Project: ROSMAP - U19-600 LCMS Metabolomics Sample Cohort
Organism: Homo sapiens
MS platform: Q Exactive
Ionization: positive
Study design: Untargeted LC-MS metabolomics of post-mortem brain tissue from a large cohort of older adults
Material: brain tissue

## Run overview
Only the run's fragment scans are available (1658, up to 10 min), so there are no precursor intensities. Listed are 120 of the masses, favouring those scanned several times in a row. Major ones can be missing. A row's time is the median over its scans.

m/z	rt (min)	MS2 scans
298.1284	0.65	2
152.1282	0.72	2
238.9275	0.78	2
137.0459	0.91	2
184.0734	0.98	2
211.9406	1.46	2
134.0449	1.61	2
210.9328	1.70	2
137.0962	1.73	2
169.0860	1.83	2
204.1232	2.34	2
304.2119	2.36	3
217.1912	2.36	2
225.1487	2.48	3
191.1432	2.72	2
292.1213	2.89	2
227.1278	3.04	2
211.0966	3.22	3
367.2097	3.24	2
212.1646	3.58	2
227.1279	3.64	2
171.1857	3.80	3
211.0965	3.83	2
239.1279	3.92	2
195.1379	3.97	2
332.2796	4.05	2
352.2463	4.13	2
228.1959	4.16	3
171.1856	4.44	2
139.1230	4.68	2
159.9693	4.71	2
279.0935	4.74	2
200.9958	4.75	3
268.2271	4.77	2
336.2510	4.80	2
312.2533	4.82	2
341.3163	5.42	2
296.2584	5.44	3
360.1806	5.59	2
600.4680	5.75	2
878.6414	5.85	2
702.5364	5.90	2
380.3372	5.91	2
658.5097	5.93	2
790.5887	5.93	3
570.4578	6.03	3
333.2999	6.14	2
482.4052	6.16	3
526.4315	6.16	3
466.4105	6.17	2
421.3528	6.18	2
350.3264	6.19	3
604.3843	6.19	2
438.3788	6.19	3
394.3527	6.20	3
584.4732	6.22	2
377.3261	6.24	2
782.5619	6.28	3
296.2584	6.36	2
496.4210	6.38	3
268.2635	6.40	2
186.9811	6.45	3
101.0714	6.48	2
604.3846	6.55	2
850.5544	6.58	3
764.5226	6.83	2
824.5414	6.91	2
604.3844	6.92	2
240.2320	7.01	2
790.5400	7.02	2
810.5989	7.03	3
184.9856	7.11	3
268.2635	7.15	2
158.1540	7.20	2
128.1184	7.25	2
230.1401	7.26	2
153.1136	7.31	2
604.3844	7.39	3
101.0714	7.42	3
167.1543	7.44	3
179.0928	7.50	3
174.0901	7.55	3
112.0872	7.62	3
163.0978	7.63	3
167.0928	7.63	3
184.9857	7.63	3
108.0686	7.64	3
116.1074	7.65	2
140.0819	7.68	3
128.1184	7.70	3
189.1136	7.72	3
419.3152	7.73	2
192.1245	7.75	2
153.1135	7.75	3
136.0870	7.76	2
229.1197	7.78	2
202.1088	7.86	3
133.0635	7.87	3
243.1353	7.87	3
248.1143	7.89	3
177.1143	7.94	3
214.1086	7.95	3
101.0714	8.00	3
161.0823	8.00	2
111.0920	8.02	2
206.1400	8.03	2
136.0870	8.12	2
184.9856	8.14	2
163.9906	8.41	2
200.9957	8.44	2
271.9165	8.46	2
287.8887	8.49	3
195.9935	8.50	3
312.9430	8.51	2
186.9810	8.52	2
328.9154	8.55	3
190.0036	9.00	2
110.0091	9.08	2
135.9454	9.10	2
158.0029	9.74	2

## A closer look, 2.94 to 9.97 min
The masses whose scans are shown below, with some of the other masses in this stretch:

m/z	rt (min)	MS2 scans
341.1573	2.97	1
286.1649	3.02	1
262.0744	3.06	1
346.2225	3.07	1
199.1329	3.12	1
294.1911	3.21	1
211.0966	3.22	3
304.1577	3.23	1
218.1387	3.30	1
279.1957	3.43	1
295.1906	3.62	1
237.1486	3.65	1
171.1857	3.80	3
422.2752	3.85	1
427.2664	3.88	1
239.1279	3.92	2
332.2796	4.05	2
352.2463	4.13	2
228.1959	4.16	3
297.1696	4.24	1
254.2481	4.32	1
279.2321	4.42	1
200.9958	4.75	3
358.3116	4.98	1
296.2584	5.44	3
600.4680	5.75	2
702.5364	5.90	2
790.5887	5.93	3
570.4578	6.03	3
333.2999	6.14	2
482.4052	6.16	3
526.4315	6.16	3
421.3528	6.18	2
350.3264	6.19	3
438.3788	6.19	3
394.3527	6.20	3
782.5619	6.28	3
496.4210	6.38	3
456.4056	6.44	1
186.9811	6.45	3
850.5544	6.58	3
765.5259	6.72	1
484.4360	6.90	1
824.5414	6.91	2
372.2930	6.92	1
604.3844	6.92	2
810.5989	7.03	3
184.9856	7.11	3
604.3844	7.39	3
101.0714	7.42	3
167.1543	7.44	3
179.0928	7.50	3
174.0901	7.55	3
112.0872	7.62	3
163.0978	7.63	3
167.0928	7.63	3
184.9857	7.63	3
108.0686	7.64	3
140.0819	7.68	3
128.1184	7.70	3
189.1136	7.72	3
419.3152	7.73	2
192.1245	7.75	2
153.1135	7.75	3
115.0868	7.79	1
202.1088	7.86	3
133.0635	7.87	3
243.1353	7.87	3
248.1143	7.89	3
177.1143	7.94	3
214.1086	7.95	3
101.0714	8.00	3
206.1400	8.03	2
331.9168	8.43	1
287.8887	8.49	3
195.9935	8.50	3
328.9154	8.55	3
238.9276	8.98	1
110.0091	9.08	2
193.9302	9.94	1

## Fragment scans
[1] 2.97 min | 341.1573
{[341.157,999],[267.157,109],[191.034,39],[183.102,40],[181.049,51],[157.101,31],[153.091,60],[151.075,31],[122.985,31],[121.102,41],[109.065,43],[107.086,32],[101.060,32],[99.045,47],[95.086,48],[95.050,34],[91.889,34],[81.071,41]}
Ion C15H26NaO7+, likely [M+Na]+ of C15H26O7; structure open. This ion alone may not settle the call. (p = 0.92).
Annotated peaks: 81.071 = C6H9+ | 95.050 = C6H7O+ | 95.086 = C7H11+ | 99.045 = C5H7O2+ | 101.060 = C5H9O2+ | 107.086 = C8H11+ | 109.065 = C7H9O+ | 121.102 = C9H13+ | 151.075 = C9H11O2+ | 153.091 = C9H13O2+ | 157.101 = C12H13+ | 181.049 = C9H9O4+ | 183.102 = C10H15O3+ | 267.157 = C13H24NaO4+ loss of C2H2O3 | 341.157 = precursor

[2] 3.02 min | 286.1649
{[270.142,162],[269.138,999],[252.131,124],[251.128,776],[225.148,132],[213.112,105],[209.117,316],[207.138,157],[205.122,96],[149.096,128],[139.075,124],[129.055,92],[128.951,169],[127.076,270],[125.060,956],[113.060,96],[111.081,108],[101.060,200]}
Ion C14H24NO5+, likely [M+NH4]+ of C14H20O5; structure open. (p = 0.99).
Annotated peaks: 101.060 = C5H9O2+ | 111.081 = C7H11O+ | 113.060 = C6H9O2+ | 125.060 = C7H9O2+ | 127.076 = C7H11O2+ | 129.055 = C6H9O3+ | 139.075 = C8H11O2+ | 149.096 = C10H13O+ | 205.122 = C13H17O2+ | 207.138 = C13H19O2+ loss of CH5NO3 | 209.117 = C12H17O3+ loss of C2H7NO2 | 213.112 = C11H17O4+ loss of C3H7NO | 225.148 = C13H21O3+ loss of CH3NO2 | 251.128 = C14H19O4+ loss of H2O + NH3 | 269.138 = C14H21O5+ loss of NH3

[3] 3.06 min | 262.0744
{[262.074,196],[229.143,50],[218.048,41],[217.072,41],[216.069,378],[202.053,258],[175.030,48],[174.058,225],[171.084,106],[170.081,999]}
Ion formula C10H16NO5S+; adduct and structure open. (p = 0.97). Likely class: Carboxylic acids and derivatives.
Annotated peaks: 170.081 = C8H12NO3+ loss of C2H4O2S | 174.058 = C7H12NO2S+ loss of C3H4O3 | 202.053 = C8H12NO3S+ loss of C2H4O2 | 216.069 = C9H14NO3S+ loss of CH2O2 | 218.048 = C8H12NO4S+ loss of C2H4O | 262.074 = precursor
Possible structures for C10H17NO6S [M+H-H2O]+ (probability): O=C(O)CCCC(NC(CCS)C(=O)O)C(=O)O, p=0.06 | CSCCC(NC(CCC(=O)O)C(=O)O)C(=O)O, p=0.04 | not listed, p=0.90

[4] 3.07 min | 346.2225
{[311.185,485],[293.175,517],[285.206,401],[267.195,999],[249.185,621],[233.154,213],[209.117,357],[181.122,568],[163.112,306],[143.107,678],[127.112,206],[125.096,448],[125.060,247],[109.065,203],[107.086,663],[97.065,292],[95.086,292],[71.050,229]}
Ion C17H32NO6+, likely [M+NH4]+ of C17H28O6; structure open. (p = 0.93).
Annotated peaks: 71.050 = C4H7O+ | 95.086 = C7H11+ | 97.065 = C6H9O+ | 107.086 = C8H11+ | 109.065 = C7H9O+ | 125.060 = C7H9O2+ | 125.096 = C8H13O+ | 127.112 = C8H15O+ | 143.107 = C8H15O2+ | 163.112 = C11H15O+ | 181.122 = C11H17O2+ | 233.154 = C15H21O2+ | 249.185 = C16H25O2+ | 267.195 = C16H27O3+ loss of CH5NO3 | 285.206 = C16H29O4+ loss of CH3NO2 | 293.175 = C17H25O4+ loss of 2 H2O + NH3

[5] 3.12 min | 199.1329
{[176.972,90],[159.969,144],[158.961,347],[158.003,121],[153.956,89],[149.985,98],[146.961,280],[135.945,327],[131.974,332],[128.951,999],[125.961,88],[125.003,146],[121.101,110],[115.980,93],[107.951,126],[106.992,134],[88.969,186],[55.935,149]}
Best ion formula, uncertain: C11H19O3+. This scan alone may not settle the call. Some main peaks are unassigned, so the spectrum may be mixed.

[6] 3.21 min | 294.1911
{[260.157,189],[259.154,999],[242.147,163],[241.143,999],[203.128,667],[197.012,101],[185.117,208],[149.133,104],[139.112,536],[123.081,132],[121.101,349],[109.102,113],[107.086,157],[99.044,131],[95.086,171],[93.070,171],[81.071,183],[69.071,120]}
Probably MG 10:1;O2, C13H24O6, as [M+NH4]+. (p = 0.75).
Annotated peaks: 69.071 = C5H9+ | 81.071 = C6H9+ | 93.070 = C7H9+ | 95.086 = C7H11+ | 99.044 = C5H7O2+ | 107.086 = C8H11+ | 109.102 = C8H13+ | 121.101 = C9H13+ | 123.081 = C8H11O+ | 139.112 = C9H15O+ | 149.133 = C11H17+ | 185.117 = C10H17O3+ | 203.128 = C10H19O4+ loss of C3H9NO2 | 241.143 = C13H21O4+ loss of 2 H2O + NH3 | 259.154 = C13H23O5+ loss of H2O + NH3

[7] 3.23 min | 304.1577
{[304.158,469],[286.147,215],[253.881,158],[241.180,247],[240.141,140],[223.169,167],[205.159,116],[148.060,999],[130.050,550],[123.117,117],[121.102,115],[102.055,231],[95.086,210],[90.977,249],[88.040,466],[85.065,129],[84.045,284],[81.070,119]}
Best ion formula, uncertain: C14H26NO4S+. (p = 0.70).
Annotated peaks: 81.070 = C6H9+ | 84.045 = C4H6NO+ | 85.065 = C5H9O+ | 88.040 = C3H6NO2+ | 95.086 = C7H11+ | 102.055 = C4H8NO2+ | 121.102 = C9H13+ | 123.117 = C9H15+ | 130.050 = C5H8NO3+ | 148.060 = C5H10NO4+ | 205.159 = C14H21O+ | 223.169 = C14H23O2+ loss of H3NO2S | 240.141 = C13H22NOS+ loss of CH2O2 + H2O | 241.180 = C14H25O3+ loss of HNOS | 286.147 = C14H24NO3S+ loss of H2O | 304.158 = precursor

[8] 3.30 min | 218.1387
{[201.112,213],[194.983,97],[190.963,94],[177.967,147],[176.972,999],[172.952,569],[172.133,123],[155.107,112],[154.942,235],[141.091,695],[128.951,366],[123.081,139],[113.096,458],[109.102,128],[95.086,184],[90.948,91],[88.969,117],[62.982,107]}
Ion C10H20NO4+, likely [M+NH4]+ of C10H16O4; structure open. Some main peaks are unassigned, so the spectrum may be mixed.

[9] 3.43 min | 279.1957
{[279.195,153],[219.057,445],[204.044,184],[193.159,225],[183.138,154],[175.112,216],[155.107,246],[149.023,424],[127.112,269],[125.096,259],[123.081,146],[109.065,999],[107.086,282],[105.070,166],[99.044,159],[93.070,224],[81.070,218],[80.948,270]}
Ion formula C17H27O3+; adduct and structure open. (p = 0.98).
Annotated peaks: 81.070 = C6H9+ | 93.070 = C7H9+ | 99.044 = C5H7O2+ | 105.070 = C8H9+ | 107.086 = C8H11+ | 109.065 = C7H9O+ | 123.081 = C8H11O+ | 125.096 = C8H13O+ | 127.112 = C8H15O+ | 155.107 = C9H15O2+ | 175.112 = C12H15O+ | 183.138 = C11H19O2+ loss of C6H8O | 193.159 = C13H21O+ loss of C4H6O2 | 279.195 = precursor

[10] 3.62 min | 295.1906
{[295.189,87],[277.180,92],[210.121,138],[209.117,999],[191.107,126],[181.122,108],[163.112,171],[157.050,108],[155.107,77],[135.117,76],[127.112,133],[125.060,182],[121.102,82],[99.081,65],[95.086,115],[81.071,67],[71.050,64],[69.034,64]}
Ion formula C17H27O4+; adduct and structure open. (p = 1.00).
Annotated peaks: 69.034 = C4H5O+ | 71.050 = C4H7O+ | 81.071 = C6H9+ | 95.086 = C7H11+ | 99.081 = C6H11O+ | 121.102 = C9H13+ | 125.060 = C7H9O2+ | 127.112 = C8H15O+ | 135.117 = C10H15+ | 155.107 = C9H15O2+ | 157.050 = C7H9O4+ | 163.112 = C11H15O+ | 181.122 = C11H17O2+ | 191.107 = C12H15O2+ | 209.117 = C12H17O3+ loss of C5H10O | 277.180 = C17H25O3+ loss of H2O | 295.189 = precursor

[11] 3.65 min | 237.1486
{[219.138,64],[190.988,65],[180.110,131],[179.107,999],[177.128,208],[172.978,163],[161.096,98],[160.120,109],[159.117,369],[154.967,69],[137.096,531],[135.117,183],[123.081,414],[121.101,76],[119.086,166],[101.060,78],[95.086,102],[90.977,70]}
Ion formula C14H21O3+; adduct and structure open. (p = 1.00).
Annotated peaks: 95.086 = C7H11+ | 101.060 = C5H9O2+ | 119.086 = C9H11+ | 121.101 = C9H13+ | 123.081 = C8H11O+ | 135.117 = C10H15+ | 137.096 = C9H13O+ | 159.117 = C12H15+ loss of C2H6O3 | 161.096 = C11H13O+ loss of C3H8O2 | 177.128 = C12H17O+ loss of C2H4O2 | 179.107 = C11H15O2+ loss of C3H6O | 219.138 = C14H19O2+ loss of H2O

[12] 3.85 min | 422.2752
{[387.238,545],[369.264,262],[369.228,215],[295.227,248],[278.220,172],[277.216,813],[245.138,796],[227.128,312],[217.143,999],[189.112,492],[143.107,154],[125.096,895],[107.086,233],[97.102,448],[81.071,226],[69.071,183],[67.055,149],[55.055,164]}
Ion C20H40NO8+, likely [M+NH4]+ of C20H36O8; structure open. (p = 0.98).
Annotated peaks: 55.055 = C4H7+ | 67.055 = C5H7+ | 69.071 = C5H9+ | 81.071 = C6H9+ | 97.102 = C7H13+ | 107.086 = C8H11+ | 125.096 = C8H13O+ | 143.107 = C8H15O2+ | 189.112 = C9H17O4+ | 217.143 = C11H21O4+ | 227.128 = C12H19O4+ | 245.138 = C12H21O5+ | 277.216 = C18H29O2+ | 295.227 = C18H31O3+ | 369.228 = C20H33O6+ loss of 2 H2O + NH3 | 387.238 = C20H35O7+ loss of H2O + NH3

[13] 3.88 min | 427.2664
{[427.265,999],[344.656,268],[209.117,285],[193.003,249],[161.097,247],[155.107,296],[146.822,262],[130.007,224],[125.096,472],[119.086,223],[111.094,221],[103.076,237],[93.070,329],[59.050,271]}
Ion C21H40NaO7+, likely [M+Na]+ of C21H40O7; structure open. This ion alone may not settle the call. (p = 0.91).
Annotated peaks: 59.050 = C3H7O+ | 93.070 = C7H9+ | 103.076 = C5H11O2+ | 119.086 = C9H11+ | 125.096 = C8H13O+ | 155.107 = C9H15O2+ | 161.097 = C11H13O+ | 427.265 = precursor

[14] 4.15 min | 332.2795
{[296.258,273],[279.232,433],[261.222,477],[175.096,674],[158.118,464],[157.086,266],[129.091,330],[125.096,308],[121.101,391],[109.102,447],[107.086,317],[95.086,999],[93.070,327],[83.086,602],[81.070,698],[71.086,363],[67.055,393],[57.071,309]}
Ion formula C18H38NO4+; adduct and structure open. (p = 0.94).
Annotated peaks: 57.071 = C4H9+ | 67.055 = C5H7+ | 71.086 = C5H11+ | 81.070 = C6H9+ | 83.086 = C6H11+ | 93.070 = C7H9+ | 95.086 = C7H11+ | 107.086 = C8H11+ | 109.102 = C8H13+ | 121.101 = C9H13+ | 125.096 = C8H13O+ | 129.091 = C7H13O2+ | 157.086 = C8H13O3+ | 158.118 = C8H16NO2+ | 175.096 = C8H15O4+ | 261.222 = C18H29O+ | 279.232 = C18H31O2+ loss of 2 H2O + NH3

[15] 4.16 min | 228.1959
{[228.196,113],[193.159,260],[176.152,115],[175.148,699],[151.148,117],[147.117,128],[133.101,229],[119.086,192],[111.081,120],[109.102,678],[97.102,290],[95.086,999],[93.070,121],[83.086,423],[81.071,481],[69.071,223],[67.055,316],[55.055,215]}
Ion formula C13H26NO2+; adduct and structure open. (p = 1.00). Likely class: Fatty Acyls.
Annotated peaks: 55.055 = C4H7+ | 67.055 = C5H7+ | 69.071 = C5H9+ | 81.071 = C6H9+ | 83.086 = C6H11+ | 93.070 = C7H9+ | 95.086 = C7H11+ | 97.102 = C7H13+ | 109.102 = C8H13+ | 111.081 = C7H11O+ | 119.086 = C9H11+ | 133.101 = C10H13+ | 147.117 = C11H15+ | 151.148 = C11H19+ loss of C2H7NO2 | 175.148 = C13H19+ loss of 2 H2O + NH3 | 193.159 = C13H21O+ loss of H2O + NH3 | 228.196 = precursor

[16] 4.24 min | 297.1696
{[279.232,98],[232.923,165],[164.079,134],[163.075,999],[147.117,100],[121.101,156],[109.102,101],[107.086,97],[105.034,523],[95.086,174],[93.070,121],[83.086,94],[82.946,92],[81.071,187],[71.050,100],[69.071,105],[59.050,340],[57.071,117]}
Ion C16H25O5+, likely [M+H]+ of C16H24O5; structure open. (p = 0.89). Likely class: Benzene and substituted derivatives.
Annotated peaks: 57.071 = C4H9+ | 59.050 = C3H7O+ | 69.071 = C5H9+ | 71.050 = C4H7O+ | 81.071 = C6H9+ | 83.086 = C6H11+ | 93.070 = C7H9+ | 95.086 = C7H11+ | 105.034 = C7H5O+ | 107.086 = C8H11+ | 109.102 = C8H13+ | 121.101 = C9H13+ | 147.117 = C11H15+ | 163.075 = C10H11O2+
Possible structures for C16H24O5 [M+H]+ (probability): CC(CO)OCC(C)OCC(C)OC(=O)c1ccccc1, p=0.18 | 2-[2-(2-hydroxypropoxy)propoxy]propyl benzoate, CC(O)COC(C)COC(C)COC(=O)c1ccccc1, p=0.05 | not listed, p=0.77

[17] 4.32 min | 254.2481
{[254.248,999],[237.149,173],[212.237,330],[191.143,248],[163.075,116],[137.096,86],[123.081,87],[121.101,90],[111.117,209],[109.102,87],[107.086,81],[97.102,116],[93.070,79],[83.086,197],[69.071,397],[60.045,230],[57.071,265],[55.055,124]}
Ion C16H32NO+, likely [M+H]+ of C16H31NO; structure open. (p = 0.84).
Annotated peaks: 55.055 = C4H7+ | 57.071 = C4H9+ | 60.045 = C2H6NO+ | 69.071 = C5H9+ | 83.086 = C6H11+ | 93.070 = C7H9+ | 97.102 = C7H13+ | 107.086 = C8H11+ | 109.102 = C8H13+ | 111.117 = C8H15+ | 121.101 = C9H13+ | 123.081 = C8H11O+ | 137.096 = C9H13O+ | 212.237 = C14H30N+ loss of C2H2O | 254.248 = precursor
Possible structures for C16H31NO [M+H]+ (probability): N-[(Z)-tetradec-9-enyl]acetamide, CCCCC=CCCCCCCCCNC(C)=O, p=0.14 | not listed, p=0.86

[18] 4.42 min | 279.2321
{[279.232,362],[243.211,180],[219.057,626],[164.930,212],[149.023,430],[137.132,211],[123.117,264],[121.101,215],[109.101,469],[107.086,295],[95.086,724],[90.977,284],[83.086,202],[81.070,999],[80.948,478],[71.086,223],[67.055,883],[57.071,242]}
Ion formula C18H31O2+; adduct and structure open. (p = 1.00).
Annotated peaks: 57.071 = C4H9+ | 67.055 = C5H7+ | 71.086 = C5H11+ | 81.070 = C6H9+ | 83.086 = C6H11+ | 95.086 = C7H11+ | 107.086 = C8H11+ | 109.101 = C8H13+ | 121.101 = C9H13+ | 123.117 = C9H15+ | 137.132 = C10H17+ | 243.211 = C18H27+ loss of 2 H2O | 279.232 = precursor

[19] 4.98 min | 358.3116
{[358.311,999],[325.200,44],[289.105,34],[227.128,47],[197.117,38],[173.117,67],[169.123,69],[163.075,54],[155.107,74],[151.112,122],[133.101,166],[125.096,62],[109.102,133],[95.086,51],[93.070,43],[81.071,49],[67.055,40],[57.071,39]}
By mass alone: 155.107 C9H15O2+, 151.112 C10H15O+, 133.101 C10H13+, 125.096 C8H13O+, 109.102 C8H13+, 95.086 C7H11+, 93.070 C7H9+, 67.055 C5H7+. Formula candidates: C24H40NO+ 0.28. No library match.

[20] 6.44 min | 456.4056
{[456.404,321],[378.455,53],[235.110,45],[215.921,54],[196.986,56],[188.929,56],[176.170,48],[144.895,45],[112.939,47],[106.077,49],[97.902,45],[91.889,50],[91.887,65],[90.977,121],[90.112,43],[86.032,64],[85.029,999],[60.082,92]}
Ion formula C27H54NO4+; adduct and structure open. (p = 0.98). Likely class: Fatty Acyls. This scan alone may not settle the call.
Annotated peaks: 60.082 = C3H10N+ | 85.029 = C4H5O2+ | 456.404 = precursor

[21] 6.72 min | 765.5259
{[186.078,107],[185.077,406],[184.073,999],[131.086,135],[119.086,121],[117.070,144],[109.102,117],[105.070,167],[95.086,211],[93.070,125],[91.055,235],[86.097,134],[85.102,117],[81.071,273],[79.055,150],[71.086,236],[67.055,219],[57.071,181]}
Best ion formula, uncertain: C43H75NO8P+.

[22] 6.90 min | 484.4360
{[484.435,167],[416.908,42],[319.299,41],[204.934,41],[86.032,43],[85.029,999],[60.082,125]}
By mass alone: 85.029 C4H5O2+. Formula candidates: C29H58NO4+ 0.31. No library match.

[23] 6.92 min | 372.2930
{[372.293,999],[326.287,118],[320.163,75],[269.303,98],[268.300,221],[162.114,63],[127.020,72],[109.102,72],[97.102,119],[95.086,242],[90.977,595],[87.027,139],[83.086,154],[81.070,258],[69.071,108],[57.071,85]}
Ion C21H42NO2S+, likely [M+H]+ of C21H41NO2S; structure open. (p = 0.81).
Annotated peaks: 57.071 = C4H9+ | 69.071 = C5H9+ | 81.070 = C6H9+ | 83.086 = C6H11+ | 87.027 = C4H7S+ | 95.086 = C7H11+ | 97.102 = C7H13+ | 109.102 = C8H13+ | 268.300 = C18H38N+ | 372.293 = precursor
Possible structures for C21H41NO2S [M+H]+ (probability): CCCCCCCCCCCCCCCCCC1NC(C(=O)O)CS1 (in silico), p=0.18 | 2-(octadec-9-enylamino)-3-sulfanylpropanoic acid, CCCCCCCCC=CCCCCCCCCNC(CS)C(=O)O, p=0.05 | not listed, p=0.77

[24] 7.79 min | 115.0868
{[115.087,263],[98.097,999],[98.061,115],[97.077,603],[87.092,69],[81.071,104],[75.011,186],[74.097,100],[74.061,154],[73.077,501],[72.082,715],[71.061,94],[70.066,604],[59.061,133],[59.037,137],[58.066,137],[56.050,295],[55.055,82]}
Ion C5H11N2O+, likely [M+H]+ of C5H10N2O; structure open. (p = 0.90).
Annotated peaks: 55.055 = C4H7+ loss of CH4N2O | 56.050 = C3H6N+ loss of C2H5NO | 58.066 = C3H8N+ loss of C2H3NO | 59.061 = C2H7N2+ loss of C3H4O | 70.066 = C4H8N+ loss of CH3NO | 71.061 = C3H7N2+ loss of C2H4O | 72.082 = C4H10N+ loss of HNCO | 73.077 = C3H9N2+ loss of C2H2O | 74.061 = C3H8NO+ loss of C2H3N | 87.092 = C4H11N2+ loss of CO | 97.077 = C5H9N2+ loss of H2O | 98.061 = C5H8NO+ loss of NH3 | 115.087 = precursor

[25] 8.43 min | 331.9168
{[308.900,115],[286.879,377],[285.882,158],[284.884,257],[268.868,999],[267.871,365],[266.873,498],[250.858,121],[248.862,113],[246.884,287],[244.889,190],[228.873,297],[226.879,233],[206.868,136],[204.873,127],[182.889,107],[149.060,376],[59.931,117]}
Likely inorganic or metal-containing ion. (p = 0.80)

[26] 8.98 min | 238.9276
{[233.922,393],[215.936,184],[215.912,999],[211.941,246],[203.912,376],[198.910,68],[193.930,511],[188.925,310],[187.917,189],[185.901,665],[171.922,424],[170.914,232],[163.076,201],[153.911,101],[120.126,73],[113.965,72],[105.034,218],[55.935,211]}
Likely inorganic or metal-containing ion. (p = 0.80)

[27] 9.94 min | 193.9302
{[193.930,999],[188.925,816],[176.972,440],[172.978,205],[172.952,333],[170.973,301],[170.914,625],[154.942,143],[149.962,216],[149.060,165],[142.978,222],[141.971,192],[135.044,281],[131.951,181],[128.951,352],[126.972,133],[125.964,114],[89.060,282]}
Likely inorganic or metal-containing ion. (p = 0.65)

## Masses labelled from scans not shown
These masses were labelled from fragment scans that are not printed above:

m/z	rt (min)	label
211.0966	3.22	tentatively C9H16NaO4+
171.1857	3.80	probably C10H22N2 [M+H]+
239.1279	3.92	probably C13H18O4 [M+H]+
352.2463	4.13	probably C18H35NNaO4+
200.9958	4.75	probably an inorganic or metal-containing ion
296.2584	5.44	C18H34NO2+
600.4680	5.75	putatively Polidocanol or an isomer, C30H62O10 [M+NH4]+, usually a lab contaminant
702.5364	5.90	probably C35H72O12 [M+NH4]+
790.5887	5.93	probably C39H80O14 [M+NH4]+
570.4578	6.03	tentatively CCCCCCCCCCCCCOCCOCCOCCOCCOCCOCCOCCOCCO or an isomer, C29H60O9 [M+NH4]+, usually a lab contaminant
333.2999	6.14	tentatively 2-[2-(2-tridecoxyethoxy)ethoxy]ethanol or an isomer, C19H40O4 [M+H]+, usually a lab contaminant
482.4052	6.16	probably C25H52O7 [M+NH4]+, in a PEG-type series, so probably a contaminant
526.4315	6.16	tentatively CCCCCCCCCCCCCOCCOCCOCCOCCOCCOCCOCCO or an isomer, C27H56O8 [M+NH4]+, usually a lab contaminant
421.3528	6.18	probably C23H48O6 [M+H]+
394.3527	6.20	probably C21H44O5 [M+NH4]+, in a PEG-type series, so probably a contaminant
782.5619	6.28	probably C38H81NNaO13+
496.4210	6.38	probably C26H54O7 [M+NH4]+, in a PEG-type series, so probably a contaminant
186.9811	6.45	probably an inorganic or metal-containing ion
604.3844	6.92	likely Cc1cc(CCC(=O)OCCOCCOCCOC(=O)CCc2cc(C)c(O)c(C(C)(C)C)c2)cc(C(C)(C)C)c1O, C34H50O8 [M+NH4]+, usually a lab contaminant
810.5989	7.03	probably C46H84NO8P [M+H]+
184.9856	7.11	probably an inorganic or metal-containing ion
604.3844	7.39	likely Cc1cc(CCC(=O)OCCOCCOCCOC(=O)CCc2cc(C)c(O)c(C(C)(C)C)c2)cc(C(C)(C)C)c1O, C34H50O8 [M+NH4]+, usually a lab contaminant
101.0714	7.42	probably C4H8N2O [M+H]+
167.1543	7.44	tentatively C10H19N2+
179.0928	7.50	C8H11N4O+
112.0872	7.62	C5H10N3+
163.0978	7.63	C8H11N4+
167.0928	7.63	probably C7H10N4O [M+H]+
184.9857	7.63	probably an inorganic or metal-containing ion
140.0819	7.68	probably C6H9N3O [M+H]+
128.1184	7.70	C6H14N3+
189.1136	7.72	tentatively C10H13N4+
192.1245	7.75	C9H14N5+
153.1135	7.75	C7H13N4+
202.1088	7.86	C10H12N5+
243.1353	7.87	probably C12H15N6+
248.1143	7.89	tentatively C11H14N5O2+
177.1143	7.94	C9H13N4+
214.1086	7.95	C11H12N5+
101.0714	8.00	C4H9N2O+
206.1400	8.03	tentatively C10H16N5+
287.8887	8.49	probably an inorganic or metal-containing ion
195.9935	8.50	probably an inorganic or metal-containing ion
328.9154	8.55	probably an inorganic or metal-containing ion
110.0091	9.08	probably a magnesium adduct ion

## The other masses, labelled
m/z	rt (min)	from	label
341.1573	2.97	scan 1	probably C15H26O7 [M+Na]+
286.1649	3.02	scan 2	probably C14H20O5 [M+NH4]+
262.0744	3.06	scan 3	C10H16NO5S+
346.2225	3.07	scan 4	probably C17H28O6 [M+NH4]+
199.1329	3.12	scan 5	tentatively C11H19O3+ (the spectrum may be mixed)
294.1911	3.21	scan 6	likely MG 10:1;O2, C13H24O6 [M+NH4]+
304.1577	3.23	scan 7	tentatively C14H26NO4S+
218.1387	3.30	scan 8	probably C10H16O4 [M+NH4]+ (the spectrum may be mixed)
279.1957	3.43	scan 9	C17H27O3+
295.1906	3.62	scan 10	C17H27O4+
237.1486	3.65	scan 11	C14H21O3+
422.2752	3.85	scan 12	probably C20H36O8 [M+NH4]+
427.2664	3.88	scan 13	probably C21H40O7 [M+Na]+
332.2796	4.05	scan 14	C18H38NO4+
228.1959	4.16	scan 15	C13H26NO2+
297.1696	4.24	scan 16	probably C16H24O5 [M+H]+
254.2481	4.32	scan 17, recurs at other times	probably C16H31NO [M+H]+ (perhaps background, or a peak's tail)
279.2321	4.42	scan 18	C18H31O2+
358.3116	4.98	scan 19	not assigned
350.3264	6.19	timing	probably [M+NH4]+ of the molecule that gives 333.2999 (tentatively 2-[2-(2-tridecoxyethoxy)ethoxy]ethanol or an isomer), usually a lab contaminant
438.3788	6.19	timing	probably [M+NH4]+ of the molecule that gives 421.3528 (C23H48O6)
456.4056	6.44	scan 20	probably C27H54NO4+
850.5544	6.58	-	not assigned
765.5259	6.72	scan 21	perhaps an isotope peak of C43H75NO8P+
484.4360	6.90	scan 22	not assigned
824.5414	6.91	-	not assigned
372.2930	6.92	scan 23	probably C21H41NO2S [M+H]+
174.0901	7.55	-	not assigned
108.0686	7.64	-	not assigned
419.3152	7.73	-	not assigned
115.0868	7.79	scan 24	probably C5H10N2O [M+H]+
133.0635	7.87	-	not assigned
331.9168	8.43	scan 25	probably an inorganic or metal-containing ion
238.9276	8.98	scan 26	probably an inorganic or metal-containing ion
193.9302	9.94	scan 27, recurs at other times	probably an inorganic or metal-containing ion (perhaps background, or a peak's tail)

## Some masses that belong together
- At 6.14 min, 2 masses probably come from one molecule, tentatively 2-[2-(2-tridecoxyethoxy)ethoxy]ethanol or an isomer (C19H40O4), usually a lab contaminant: 333.2999 [M+H]+ and 350.3264 [M+NH4]+.
- At 6.18 min, 2 masses probably come from one molecule, C23H48O6: 421.3528 [M+H]+ and 438.3788 [M+NH4]+.